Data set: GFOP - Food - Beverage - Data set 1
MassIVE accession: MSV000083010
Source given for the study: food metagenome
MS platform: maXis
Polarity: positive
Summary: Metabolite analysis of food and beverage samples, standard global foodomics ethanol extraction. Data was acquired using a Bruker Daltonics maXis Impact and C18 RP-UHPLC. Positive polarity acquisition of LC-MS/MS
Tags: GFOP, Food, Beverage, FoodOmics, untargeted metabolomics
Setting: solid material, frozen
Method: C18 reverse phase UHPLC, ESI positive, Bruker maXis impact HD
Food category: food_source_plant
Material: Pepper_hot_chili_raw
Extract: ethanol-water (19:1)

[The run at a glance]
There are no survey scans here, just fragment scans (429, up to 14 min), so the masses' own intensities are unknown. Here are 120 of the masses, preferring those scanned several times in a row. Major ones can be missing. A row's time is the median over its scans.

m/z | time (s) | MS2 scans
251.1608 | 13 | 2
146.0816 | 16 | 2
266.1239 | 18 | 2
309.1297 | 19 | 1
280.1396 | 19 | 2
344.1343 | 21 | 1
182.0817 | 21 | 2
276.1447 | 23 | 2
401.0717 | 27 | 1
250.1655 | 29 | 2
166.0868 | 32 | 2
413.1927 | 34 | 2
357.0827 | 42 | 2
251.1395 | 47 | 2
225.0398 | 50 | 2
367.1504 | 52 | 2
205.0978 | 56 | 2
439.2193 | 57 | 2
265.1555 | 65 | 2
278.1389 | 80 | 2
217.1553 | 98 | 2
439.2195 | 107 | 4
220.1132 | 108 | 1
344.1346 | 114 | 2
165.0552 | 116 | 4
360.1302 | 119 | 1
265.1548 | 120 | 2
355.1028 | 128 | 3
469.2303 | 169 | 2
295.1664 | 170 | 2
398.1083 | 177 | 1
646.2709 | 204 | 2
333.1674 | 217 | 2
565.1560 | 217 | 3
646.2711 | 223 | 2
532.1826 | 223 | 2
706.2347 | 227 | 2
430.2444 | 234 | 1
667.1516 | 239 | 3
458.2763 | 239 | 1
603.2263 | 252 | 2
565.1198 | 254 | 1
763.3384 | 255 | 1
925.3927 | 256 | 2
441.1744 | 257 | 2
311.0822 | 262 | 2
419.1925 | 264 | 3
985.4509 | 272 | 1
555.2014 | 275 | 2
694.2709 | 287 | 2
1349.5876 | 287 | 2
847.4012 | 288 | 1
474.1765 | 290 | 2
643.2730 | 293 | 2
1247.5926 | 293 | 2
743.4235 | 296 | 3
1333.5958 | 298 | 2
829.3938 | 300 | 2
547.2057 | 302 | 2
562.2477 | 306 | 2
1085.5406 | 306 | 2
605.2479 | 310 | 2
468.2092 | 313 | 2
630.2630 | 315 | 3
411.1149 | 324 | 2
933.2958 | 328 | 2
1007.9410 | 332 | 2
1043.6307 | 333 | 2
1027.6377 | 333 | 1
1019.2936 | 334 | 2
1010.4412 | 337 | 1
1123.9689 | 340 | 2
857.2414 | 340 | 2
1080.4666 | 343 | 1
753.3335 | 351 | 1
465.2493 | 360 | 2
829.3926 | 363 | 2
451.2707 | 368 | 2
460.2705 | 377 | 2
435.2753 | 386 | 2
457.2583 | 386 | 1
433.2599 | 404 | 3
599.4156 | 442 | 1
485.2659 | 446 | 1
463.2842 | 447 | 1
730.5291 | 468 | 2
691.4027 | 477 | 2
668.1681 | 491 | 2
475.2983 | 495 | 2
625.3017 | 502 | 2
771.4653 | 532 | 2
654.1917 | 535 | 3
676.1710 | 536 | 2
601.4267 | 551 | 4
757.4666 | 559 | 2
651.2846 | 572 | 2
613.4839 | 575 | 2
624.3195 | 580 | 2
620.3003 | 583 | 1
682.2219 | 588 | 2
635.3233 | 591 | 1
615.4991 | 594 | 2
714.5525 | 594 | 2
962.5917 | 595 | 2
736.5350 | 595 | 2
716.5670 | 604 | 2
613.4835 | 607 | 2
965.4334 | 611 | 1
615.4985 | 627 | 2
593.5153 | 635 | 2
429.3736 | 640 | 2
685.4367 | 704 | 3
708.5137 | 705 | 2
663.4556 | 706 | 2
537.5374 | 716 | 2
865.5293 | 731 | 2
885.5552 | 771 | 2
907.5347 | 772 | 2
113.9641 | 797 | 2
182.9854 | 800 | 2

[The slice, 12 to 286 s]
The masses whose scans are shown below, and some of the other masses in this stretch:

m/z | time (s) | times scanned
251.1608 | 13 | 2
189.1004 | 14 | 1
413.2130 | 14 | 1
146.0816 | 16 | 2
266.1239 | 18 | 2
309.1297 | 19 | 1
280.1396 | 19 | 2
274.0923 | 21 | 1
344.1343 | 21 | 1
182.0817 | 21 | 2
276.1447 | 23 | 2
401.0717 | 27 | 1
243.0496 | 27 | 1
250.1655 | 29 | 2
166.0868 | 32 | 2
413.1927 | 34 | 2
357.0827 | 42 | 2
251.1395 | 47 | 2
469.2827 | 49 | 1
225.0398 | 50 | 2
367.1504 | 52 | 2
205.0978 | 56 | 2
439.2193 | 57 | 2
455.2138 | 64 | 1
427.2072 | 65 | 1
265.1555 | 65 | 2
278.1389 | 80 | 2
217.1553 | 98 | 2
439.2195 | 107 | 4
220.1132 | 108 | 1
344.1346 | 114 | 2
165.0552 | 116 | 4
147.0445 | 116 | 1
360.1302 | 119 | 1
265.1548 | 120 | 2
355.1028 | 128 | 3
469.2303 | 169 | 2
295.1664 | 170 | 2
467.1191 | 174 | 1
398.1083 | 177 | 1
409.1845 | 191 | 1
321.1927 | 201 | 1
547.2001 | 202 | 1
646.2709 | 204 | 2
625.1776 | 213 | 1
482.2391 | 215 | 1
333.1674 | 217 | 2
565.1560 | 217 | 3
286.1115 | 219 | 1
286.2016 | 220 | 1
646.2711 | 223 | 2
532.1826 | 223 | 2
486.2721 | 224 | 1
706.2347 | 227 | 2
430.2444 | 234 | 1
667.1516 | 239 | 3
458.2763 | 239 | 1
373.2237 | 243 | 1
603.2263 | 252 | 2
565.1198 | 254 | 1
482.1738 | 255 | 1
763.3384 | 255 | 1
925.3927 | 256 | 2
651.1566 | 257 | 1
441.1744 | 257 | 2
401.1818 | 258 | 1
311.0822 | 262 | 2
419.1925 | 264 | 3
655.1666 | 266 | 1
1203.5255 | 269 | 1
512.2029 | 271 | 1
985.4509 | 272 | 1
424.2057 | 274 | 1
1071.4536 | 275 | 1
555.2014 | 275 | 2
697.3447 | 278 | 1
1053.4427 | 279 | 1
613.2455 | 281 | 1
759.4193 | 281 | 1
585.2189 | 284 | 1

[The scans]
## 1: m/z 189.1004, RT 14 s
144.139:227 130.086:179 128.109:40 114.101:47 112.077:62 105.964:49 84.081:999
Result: Ion formula probably C6H18KN2O2+. This ion alone may not settle the call.
Fragment ions:
  84.081 C5H10N+

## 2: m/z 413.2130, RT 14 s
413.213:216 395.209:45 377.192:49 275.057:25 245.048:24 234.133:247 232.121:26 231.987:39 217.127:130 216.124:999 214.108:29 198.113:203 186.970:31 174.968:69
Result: Likely formula C16H32N2O10 ([M+H]+, ion C16H33N2O10+).
Ranked candidates for C16H32N2O10 [M+H]+:
  O=C(CNCCCCNCC(=O)C(O)C(O)C(O)CO)C(O)C(O)C(O)CO (in silico), p=0.06
  OC1COC(O)(CNCCCCNCC2(O)OCC(O)C(O)C2O)C(O)C1O (in silico), p=0.05
  not listed, p=0.89
Fragment ions:
  413.213 C16H33N2O10+ (precursor)
  377.192 C16H29N2O8+ loss of 2 H2O
  234.133 C10H20NO5+ loss of C6H13NO5
  216.124 C10H18NO4+ loss of C6H15NO6
  198.113 C10H16NO3+

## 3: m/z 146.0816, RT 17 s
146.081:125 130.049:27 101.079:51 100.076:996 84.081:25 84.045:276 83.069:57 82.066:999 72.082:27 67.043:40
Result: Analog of threonine (CC(O)C(N)C(=O)O); mass difference +26.0157, +C2H2. (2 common, 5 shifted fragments) Likely C6H11NO3, observed as [M+H]+. Probably C2H2 more (two carbons and a double bond); the site is not known. The scaffold is a hypothesis.
Fragment ions:
  146.081 C6H12NO3+ (precursor)
  100.076 C5H10NO+ loss of CH2O2
  84.045 C4H6NO+ loss of C2H6O2
  82.066 C5H8N+ loss of CH2O2 + H2O
  72.082 C4H10N+ loss of C2H2O3

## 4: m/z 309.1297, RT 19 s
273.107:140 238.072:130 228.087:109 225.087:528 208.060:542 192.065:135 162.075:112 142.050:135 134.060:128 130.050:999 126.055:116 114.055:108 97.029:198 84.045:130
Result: Likely formula C11H20N2O8 ([M+H]+, ion C11H21N2O8+).
Ranked candidates for C11H20N2O8 [M+H]+:
  NC(=O)CCC(NCC(=O)C(O)C(O)C(O)CO)C(=O)O, p=0.45
  NC(=O)CCC(NC(C=O)C(O)C(O)C(O)CO)C(=O)O (in silico), p=0.03
  not listed, p=0.52
Fragment ions:
  238.072 C11H12NO5+
  228.087 C10H14NO5+
  225.087 C10H13N2O4+
  208.060 C10H10NO4+
  142.050 C6H8NO3+ loss of C5H13NO5
  134.060 C8H8NO+
  130.050 C5H8NO3+ loss of C6H13NO5
  126.055 C6H8NO2+ loss of C5H13NO6
  114.055 C5H8NO2+ loss of C6H13NO6
  97.029 C5H5O2+
  84.045 C4H6NO+

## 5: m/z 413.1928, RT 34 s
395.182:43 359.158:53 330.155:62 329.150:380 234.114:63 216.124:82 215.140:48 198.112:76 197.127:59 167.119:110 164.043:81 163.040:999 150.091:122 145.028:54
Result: Likely formula C19H28N2O8 ([M+H]+, ion C19H29N2O8+).
Ranked candidates for C19H28N2O8 [M+H]+:
  O=C(C=Cc1ccc(O)c(O)c1)NCCCCNCC(=O)C(O)C(O)C(O)CO (in silico), p=0.17
  not listed, p=0.83
Fragment ions:
  395.182 C19H27N2O7+ loss of H2O
  329.150 C18H21N2O4+
  234.114 C13H16NO3+ loss of C6H13NO5
  216.124 C10H18NO4+ loss of C9H11NO4
  215.140 C10H19N2O3+ loss of C9H10O5
  198.112 C10H16NO3+
  167.119 C9H15N2O+
  163.040 C9H7O3+
  150.091 C9H12NO+

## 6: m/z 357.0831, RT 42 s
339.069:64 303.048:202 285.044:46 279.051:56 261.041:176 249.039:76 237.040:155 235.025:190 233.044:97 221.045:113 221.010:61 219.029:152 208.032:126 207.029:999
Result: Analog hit: Isobiflorin | Cc1cc(=O)c2c(O)cc(O)c(C3OC(CO)C(O)C(O)C3O)c2o1 | [M+H]+ | delta +1.9793 | +O -CH2. (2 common, 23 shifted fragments) Likely C15H16O10, observed as [M+H]+. The formula is firmer than the structure.
Fragment ions:
  279.051 C13H11O7+ loss of C2H6O3
  261.041 C13H9O6+
  237.040 C11H9O6+ loss of C4H8O4
  235.025 C11H7O6+ loss of C4H10O4
  233.044 C12H9O5+ loss of C3H8O5
  221.045 C11H9O5+ loss of C4H8O5
  219.029 C11H7O5+ loss of C4H10O5
  207.029 C10H7O5+ loss of C5H10O5

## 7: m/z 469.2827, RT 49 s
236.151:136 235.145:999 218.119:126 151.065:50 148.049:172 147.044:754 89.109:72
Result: The ion is C26H37N4O4+. Likely class: Cinnamic acids and derivatives.
Fragment ions:
  235.145 C13H19N2O2+
  218.119 C13H16NO2+
  147.044 C9H7O2+

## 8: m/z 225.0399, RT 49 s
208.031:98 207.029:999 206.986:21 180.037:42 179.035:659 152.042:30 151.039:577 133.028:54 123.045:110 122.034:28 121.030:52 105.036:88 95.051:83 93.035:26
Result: Likely formula C10H8O6 ([M+H]+, ion C10H9O6+).
Fragment ions:
  207.029 C10H7O5+ loss of H2O
  179.035 C9H7O4+ loss of CH2O2
  151.039 C8H7O3+ loss of C2H2O3
  133.028 C8H5O2+ loss of C2H4O4
  123.045 C7H7O2+ loss of C3H2O4

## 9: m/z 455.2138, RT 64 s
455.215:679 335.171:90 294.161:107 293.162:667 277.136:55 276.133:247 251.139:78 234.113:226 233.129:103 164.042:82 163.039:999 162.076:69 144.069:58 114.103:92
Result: Likely formula C20H30N4O8 ([M+H]+, ion C20H31N4O8+).
Fragment ions:
  455.215 C20H31N4O8+ (precursor)
  294.161 C18H20N3O+
  293.162 C14H21N4O3+ loss of C6H10O5
  251.139 C13H19N2O3+
  234.113 C13H16NO3+
  233.129 C13H17N2O2+
  163.039 C9H7O3+
  162.076 C6H12NO4+
  114.103 C5H12N3+

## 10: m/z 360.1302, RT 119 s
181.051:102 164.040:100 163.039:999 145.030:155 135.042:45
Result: Ion formula probably C15H22NO9+. This ion alone may not settle the call.
Fragment ions:
  181.051 C9H9O4+ loss of C6H13NO5
  163.039 C9H7O3+ loss of C6H15NO6

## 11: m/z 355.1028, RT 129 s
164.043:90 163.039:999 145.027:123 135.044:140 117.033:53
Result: The ion is C16H19O9+. This ion alone may not settle the call.
Fragment ions:
  163.039 C9H7O3+ loss of C7H12O6
  135.044 C8H7O2+
  117.033 C8H5O+

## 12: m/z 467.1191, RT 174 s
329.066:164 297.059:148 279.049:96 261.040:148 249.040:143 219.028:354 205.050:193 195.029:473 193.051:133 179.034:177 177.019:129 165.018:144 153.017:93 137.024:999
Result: Likely formula C21H22O12 ([M+H]+, ion C21H23O12+).
Fragment ions:
  329.066 C17H13O7+ loss of C4H10O5
  261.040 C13H9O6+
  249.040 C12H9O6+
  205.050 C11H9O4+
  195.029 C9H7O5+
  193.051 C10H9O4+
  179.034 C9H7O4+
  177.019 C9H5O4+
  165.018 C8H5O4+
  137.024 C7H5O3+

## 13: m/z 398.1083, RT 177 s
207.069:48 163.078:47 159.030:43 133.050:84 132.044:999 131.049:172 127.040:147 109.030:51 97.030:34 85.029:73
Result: Likely formula C17H19NO10 ([M+H]+, ion C17H20NO10+).
Ranked candidates for C17H19NO10 [M+H]+:
  O=C(O)CC(=O)OCC1OC(OC2C(O)=Nc3ccccc32)C(O)C(O)C1O (in silico), p=0.18
  not listed, p=0.82
Fragment ions:
  159.030 C6H7O5+
  132.044 C8H6NO+
  131.049 C9H7O+
  127.040 C6H7O3+
  85.029 C4H5O2+

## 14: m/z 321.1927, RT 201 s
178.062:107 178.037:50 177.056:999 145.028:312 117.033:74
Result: Likely formula C16H24N4O3 ([M+H]+, ion C16H25N4O3+). Likely class: Cinnamic acids and derivatives.
Fragment ions:
  177.056 C10H9O3+ loss of C6H16N4
  117.033 C8H5O+

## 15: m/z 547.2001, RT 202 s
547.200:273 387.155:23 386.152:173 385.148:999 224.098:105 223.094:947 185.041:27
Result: Likely formula C22H36O14 ([M+Na]+, ion C22H36NaO14+).
Fragment ions:
  547.200 C22H36NaO14+ (precursor)
  385.148 C16H26NaO9+ loss of C6H10O5
  223.094 C10H16NaO4+

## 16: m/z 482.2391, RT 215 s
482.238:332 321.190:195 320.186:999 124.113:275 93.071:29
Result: Ion formula probably C24H36NO9+. This scan alone may not settle the call.
Fragment ions:
  482.238 C24H36NO9+ (precursor)
  320.186 C18H26NO4+ loss of C6H10O5

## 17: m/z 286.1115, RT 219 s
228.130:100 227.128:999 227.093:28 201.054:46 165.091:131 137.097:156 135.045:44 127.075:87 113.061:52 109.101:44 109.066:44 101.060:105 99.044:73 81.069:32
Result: Ion formula probably C13H20NO4S+.
Fragment ions:
  227.128 C12H19O4+ loss of CHNS
  165.091 C10H13O2+ loss of C3H7NO2S
  137.097 C9H13O+ loss of C4H7NO3S
  135.045 C8H7O2+ loss of C5H13NO2S
  127.075 C7H11O2+ loss of C6H9NO2S
  113.061 C6H9O2+ loss of C7H11NO2S
  109.101 C8H13+ loss of C5H7NO4S
  101.060 C5H9O2+ loss of C8H11NO2S
  99.044 C5H7O2+ loss of C8H13NO2S

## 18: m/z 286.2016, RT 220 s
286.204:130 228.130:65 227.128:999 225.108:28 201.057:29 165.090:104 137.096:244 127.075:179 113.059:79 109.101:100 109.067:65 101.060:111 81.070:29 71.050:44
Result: The ion is C15H28NO4+.
Fragment ions:
  286.204 C15H28NO4+ (precursor)
  227.128 C12H19O4+ loss of C3H9N
  137.096 C9H13O+ loss of C6H15NO3
  109.101 C8H13+ loss of C7H15NO4
  101.060 C5H9O2+ loss of C10H19NO2
  71.050 C4H7O+

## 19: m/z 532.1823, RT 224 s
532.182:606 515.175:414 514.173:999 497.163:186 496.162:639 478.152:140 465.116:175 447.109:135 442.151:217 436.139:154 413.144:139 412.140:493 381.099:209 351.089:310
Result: Likely formula C26H29NO11 ([M+H]+, ion C26H30NO11+).
Fragment ions:
  532.182 C26H30NO11+ (precursor)
  514.173 C26H28NO10+ loss of H2O
  496.162 C26H26NO9+ loss of 2 H2O
  478.152 C26H24NO8+ loss of 3 H2O
  447.109 C25H19O8+
  442.151 C23H24NO8+ loss of C3H6O3
  436.139 C24H22NO7+
  412.140 C22H22NO7+ loss of C4H8O4
  381.099 C21H17O7+ loss of C5H13NO4
  351.089 C20H15O6+ loss of C6H15NO5

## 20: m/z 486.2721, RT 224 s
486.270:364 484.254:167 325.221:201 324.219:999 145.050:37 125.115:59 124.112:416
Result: The ion is C24H40NO9+.
Fragment ions:
  486.270 C24H40NO9+ (precursor)
  324.219 C18H30NO4+ loss of C6H10O5
  124.112 C8H14N+

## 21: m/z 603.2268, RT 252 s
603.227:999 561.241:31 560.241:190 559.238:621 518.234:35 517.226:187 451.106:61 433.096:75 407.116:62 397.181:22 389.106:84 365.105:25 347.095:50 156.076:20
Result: Likely formula C25H40O15 ([M+Na]+, ion C25H40NaO15+).
Fragment ions:
  603.227 C25H40NaO15+ (precursor)
  559.238 C24H40NaO13+ loss of CO2
  517.226 C22H38NaO12+ loss of C3H2O3
  451.106 C15H24NaO14+ loss of C10H16O
  433.096 C15H22NaO13+ loss of C10H18O2
  407.116 C14H24NaO12+ loss of C11H16O3
  389.106 C14H22NaO11+
  365.105 C12H22NaO11+
  347.095 C12H20NaO10+

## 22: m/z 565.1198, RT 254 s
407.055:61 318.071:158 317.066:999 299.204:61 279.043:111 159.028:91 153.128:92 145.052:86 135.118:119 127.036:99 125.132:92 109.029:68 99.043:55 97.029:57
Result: Small ions: 153.128 C10H17O+, 135.118 C10H15+, 125.132 C9H17+, 109.029 C6H5O2+, 97.029 C5H5O2+. No formula scored well. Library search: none.

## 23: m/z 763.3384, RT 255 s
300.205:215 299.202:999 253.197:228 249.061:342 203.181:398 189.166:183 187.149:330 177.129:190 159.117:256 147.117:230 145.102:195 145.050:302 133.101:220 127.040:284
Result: The ion is C35H55O18+.
Fragment ions:
  299.202 C20H27O2+
  253.197 C19H25+
  249.061 C9H13O8+
  203.181 C15H23+
  187.149 C14H19+
  159.117 C12H15+
  147.117 C11H15+
  145.102 C11H13+
  145.050 C6H9O4+
  133.101 C10H13+
  127.040 C6H7O3+

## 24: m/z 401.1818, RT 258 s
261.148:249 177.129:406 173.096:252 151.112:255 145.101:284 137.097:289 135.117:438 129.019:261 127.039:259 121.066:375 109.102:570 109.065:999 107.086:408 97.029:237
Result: The ion is C19H29O9+.
Fragment ions:
  261.148 C16H21O3+ loss of C3H8O6
  177.129 C12H17O+
  173.096 C12H13O+
  151.112 C10H15O+
  145.101 C11H13+
  137.097 C9H13O+
  135.117 C10H15+
  129.019 C5H5O4+
  127.039 C6H7O3+
  121.066 C8H9O+
  109.102 C8H13+
  109.065 C7H9O+
  107.086 C8H11+
  97.029 C5H5O2+

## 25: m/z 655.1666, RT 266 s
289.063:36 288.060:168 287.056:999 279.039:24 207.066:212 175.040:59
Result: The ion is C32H31O15+.
Fragment ions:
  287.056 C15H11O6+
  207.066 C11H11O4+
  175.040 C10H7O3+

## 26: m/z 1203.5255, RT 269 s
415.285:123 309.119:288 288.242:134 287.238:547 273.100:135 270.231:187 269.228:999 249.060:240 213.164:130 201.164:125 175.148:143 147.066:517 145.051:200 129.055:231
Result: No formula scored well. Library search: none.

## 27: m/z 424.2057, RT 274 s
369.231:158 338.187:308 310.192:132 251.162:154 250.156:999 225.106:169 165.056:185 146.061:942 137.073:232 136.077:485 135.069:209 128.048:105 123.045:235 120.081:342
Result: Small ions: 123.045 C7H7O2+, 120.081 C8H10N+. Often a marker: 120.081 (phenylalanine immonium); isomers are possible. No formula scored well. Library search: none.

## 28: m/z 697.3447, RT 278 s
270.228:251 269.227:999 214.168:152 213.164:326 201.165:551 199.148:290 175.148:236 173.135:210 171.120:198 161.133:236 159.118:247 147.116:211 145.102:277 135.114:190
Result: Ion formula probably C35H53O14+.
Fragment ions:
  269.227 C20H29+
  213.164 C16H21+
  201.165 C15H21+
  199.148 C15H19+
  175.148 C13H19+
  161.133 C12H17+
  159.118 C12H15+
  147.116 C11H15+
  145.102 C11H13+

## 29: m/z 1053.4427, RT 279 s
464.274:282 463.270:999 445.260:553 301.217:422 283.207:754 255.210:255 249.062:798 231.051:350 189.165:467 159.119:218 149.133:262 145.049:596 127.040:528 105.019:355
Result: Tentatively C=C1CC23CCC4C(C)(C(=O)OC5OC(COC(=O)CC(=O)O)C(O)C(O)C5O)CCCC4(C)C2CCC1(OC1OC(CO)C(O)C(OC2OC(CO)C(O)C(O)C2O)C1OC1OC(CO)C(O)C(O)C1O)C3 or a related isomer (C47H72O26, [M+H]+).
Ranked candidates for C47H72O26 [M+H]+:
  C=C1CC23CCC4C(C)(C(=O)OC5OC(COC(=O)CC(=O)O)C(O)C(O)C5O)CCCC4(C)C2CCC1(OC1OC(CO)C(O)C(OC2OC(CO)C(O)C(O)C2O)C1OC1OC(CO)C(O)C(O)C1O)C3, p=0.06
  C=C1CC23CCC4C(C)(C(=O)OC5OC(CO)C(O)C(O)C5OC5OC(CO)C(O)C(O)C5O)CCCC4(C)C2CCC1(OC1OC(CO)C(O)C(O)C1OC1OC(COC(=O)CC(=O)O)C(O)C(O)C1O)C3, p=0.04
  not listed, p=0.90
Fragment ions:
  463.270 C26H39O7+
  445.260 C26H37O6+
  301.217 C20H29O2+
  283.207 C20H27O+
  249.062 C9H13O8+
  231.051 C9H11O7+
  189.165 C14H21+
  149.133 C11H17+
  145.049 C6H9O4+
  127.040 C6H7O3+
  105.019 C3H5O4+

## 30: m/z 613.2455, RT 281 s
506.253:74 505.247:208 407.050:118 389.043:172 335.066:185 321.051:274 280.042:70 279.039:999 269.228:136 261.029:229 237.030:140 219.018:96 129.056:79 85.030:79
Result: No formula scored well. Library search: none.

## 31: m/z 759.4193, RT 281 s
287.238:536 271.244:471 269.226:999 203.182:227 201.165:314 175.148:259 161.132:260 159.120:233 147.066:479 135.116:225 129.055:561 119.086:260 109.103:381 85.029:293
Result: Level 3: related to the [M+H]+ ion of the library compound, CC1OC(OC2C(CO)OC(OC3CCC4(C)C5CCC(C)(C(CO)OC6OC(CO)C(O)C(O)C6O)CC5=CCC4C3(C)C)C(O)C2O)C(O)C(O)C1O, with -H2O2 (-34.0055 Da). (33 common, 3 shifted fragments) That gives C38H62O15 ([M+H]+). Likely change: H2O2 fewer. The formula is firmer than the structure.
Fragment ions:
  287.238 C20H31O+
  271.244 C20H31+
  269.226 C20H29+
  147.066 C6H11O4+
  129.055 C6H9O3+
  119.086 C9H11+
  85.029 C4H5O2+

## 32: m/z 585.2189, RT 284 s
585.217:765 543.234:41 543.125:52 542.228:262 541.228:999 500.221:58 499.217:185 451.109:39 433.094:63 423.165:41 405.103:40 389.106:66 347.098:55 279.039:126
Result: Likely formula C25H38O14 ([M+Na]+, ion C25H38NaO14+).
Fragment ions:
  585.217 C25H38NaO14+ (precursor)
  541.228 C24H38NaO12+ loss of CO2
  499.217 C22H36NaO11+ loss of C3H2O3
  423.165 C19H28NaO9+ loss of C6H10O5
  389.106 C14H22NaO11+ loss of C11H16O3
  347.098 C14H19O10+

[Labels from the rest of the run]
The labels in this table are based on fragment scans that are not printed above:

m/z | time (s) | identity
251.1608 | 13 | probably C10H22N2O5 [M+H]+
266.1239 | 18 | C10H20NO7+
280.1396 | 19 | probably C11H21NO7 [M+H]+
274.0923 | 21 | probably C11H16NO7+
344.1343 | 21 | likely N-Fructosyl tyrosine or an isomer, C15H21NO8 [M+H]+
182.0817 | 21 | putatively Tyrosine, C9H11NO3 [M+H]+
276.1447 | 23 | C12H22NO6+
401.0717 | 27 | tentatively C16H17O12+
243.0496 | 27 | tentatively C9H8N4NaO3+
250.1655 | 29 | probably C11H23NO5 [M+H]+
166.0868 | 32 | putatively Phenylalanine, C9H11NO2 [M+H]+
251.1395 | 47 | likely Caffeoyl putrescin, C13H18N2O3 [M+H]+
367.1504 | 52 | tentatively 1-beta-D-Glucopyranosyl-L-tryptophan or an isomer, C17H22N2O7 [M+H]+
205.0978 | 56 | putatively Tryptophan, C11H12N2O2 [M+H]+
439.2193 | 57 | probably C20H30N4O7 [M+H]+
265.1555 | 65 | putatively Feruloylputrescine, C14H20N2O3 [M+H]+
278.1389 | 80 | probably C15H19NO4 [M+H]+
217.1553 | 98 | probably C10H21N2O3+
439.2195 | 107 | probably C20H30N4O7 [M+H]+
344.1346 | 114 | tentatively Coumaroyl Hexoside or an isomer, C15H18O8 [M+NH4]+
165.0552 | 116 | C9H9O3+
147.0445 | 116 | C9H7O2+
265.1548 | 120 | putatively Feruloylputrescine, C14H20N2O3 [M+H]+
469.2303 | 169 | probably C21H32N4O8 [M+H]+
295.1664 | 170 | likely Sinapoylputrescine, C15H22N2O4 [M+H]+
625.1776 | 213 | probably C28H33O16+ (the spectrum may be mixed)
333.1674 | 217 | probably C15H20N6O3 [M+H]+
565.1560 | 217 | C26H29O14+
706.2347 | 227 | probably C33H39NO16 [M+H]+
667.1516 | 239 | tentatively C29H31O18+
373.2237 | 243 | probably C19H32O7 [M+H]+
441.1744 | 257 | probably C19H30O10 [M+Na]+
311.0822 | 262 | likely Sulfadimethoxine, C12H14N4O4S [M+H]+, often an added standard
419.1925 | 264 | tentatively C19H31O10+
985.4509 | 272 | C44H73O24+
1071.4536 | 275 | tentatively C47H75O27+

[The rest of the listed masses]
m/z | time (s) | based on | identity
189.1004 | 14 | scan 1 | tentatively C6H18KN2O2+
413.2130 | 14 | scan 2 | probably C16H32N2O10 [M+H]+
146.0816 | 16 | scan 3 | probably C6H11NO3 [M+H]+
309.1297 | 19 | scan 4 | probably C11H20N2O8 [M+H]+
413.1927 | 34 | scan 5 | probably C19H28N2O8 [M+H]+
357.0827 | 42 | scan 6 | probably C15H16O10 [M+H]+
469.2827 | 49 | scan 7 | C26H37N4O4+
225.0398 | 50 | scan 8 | probably C10H8O6 [M+H]+
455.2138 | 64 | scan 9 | probably C20H30N4O8 [M+H]+
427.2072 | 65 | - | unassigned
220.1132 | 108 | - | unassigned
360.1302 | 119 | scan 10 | tentatively C15H22NO9+
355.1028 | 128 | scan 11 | probably C16H19O9+
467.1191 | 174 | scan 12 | probably C21H22O12 [M+H]+
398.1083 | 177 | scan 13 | probably C17H19NO10 [M+H]+
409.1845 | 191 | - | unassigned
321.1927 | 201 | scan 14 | probably C16H24N4O3 [M+H]+
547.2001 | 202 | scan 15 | probably C22H36O14 [M+Na]+
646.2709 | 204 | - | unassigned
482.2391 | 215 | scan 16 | tentatively C24H36NO9+
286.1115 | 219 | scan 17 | tentatively C13H20NO4S+
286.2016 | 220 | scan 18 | C15H28NO4+
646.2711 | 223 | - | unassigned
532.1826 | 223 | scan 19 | probably C26H29NO11 [M+H]+
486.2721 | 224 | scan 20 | C24H40NO9+
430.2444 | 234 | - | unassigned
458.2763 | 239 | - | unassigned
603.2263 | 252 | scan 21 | probably C25H40O15 [M+Na]+
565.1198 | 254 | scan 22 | unassigned
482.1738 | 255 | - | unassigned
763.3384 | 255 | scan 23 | C35H55O18+
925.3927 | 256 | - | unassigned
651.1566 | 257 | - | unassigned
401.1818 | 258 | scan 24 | C19H29O9+
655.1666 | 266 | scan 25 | C32H31O15+
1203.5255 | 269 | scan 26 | unassigned
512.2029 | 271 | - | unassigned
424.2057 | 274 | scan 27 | unassigned
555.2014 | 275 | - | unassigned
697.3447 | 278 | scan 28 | tentatively C35H53O14+
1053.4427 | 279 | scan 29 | tentatively C=C1CC23CCC4C(C)(C(=O)OC5OC(COC(=O)CC(=O)O)C(O)C(O)C5O)CCCC4(C)C2CCC1(OC1OC(CO)C(O)C(OC2OC(CO)C(O)C(O)C2O)C1OC1OC(CO)C(O)C(O)C1O)C3 or an isomer, C47H72O26 [M+H]+
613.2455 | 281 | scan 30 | unassigned
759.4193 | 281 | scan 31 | probably C38H62O15 [M+H]+
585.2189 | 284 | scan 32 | probably C25H38O14 [M+Na]+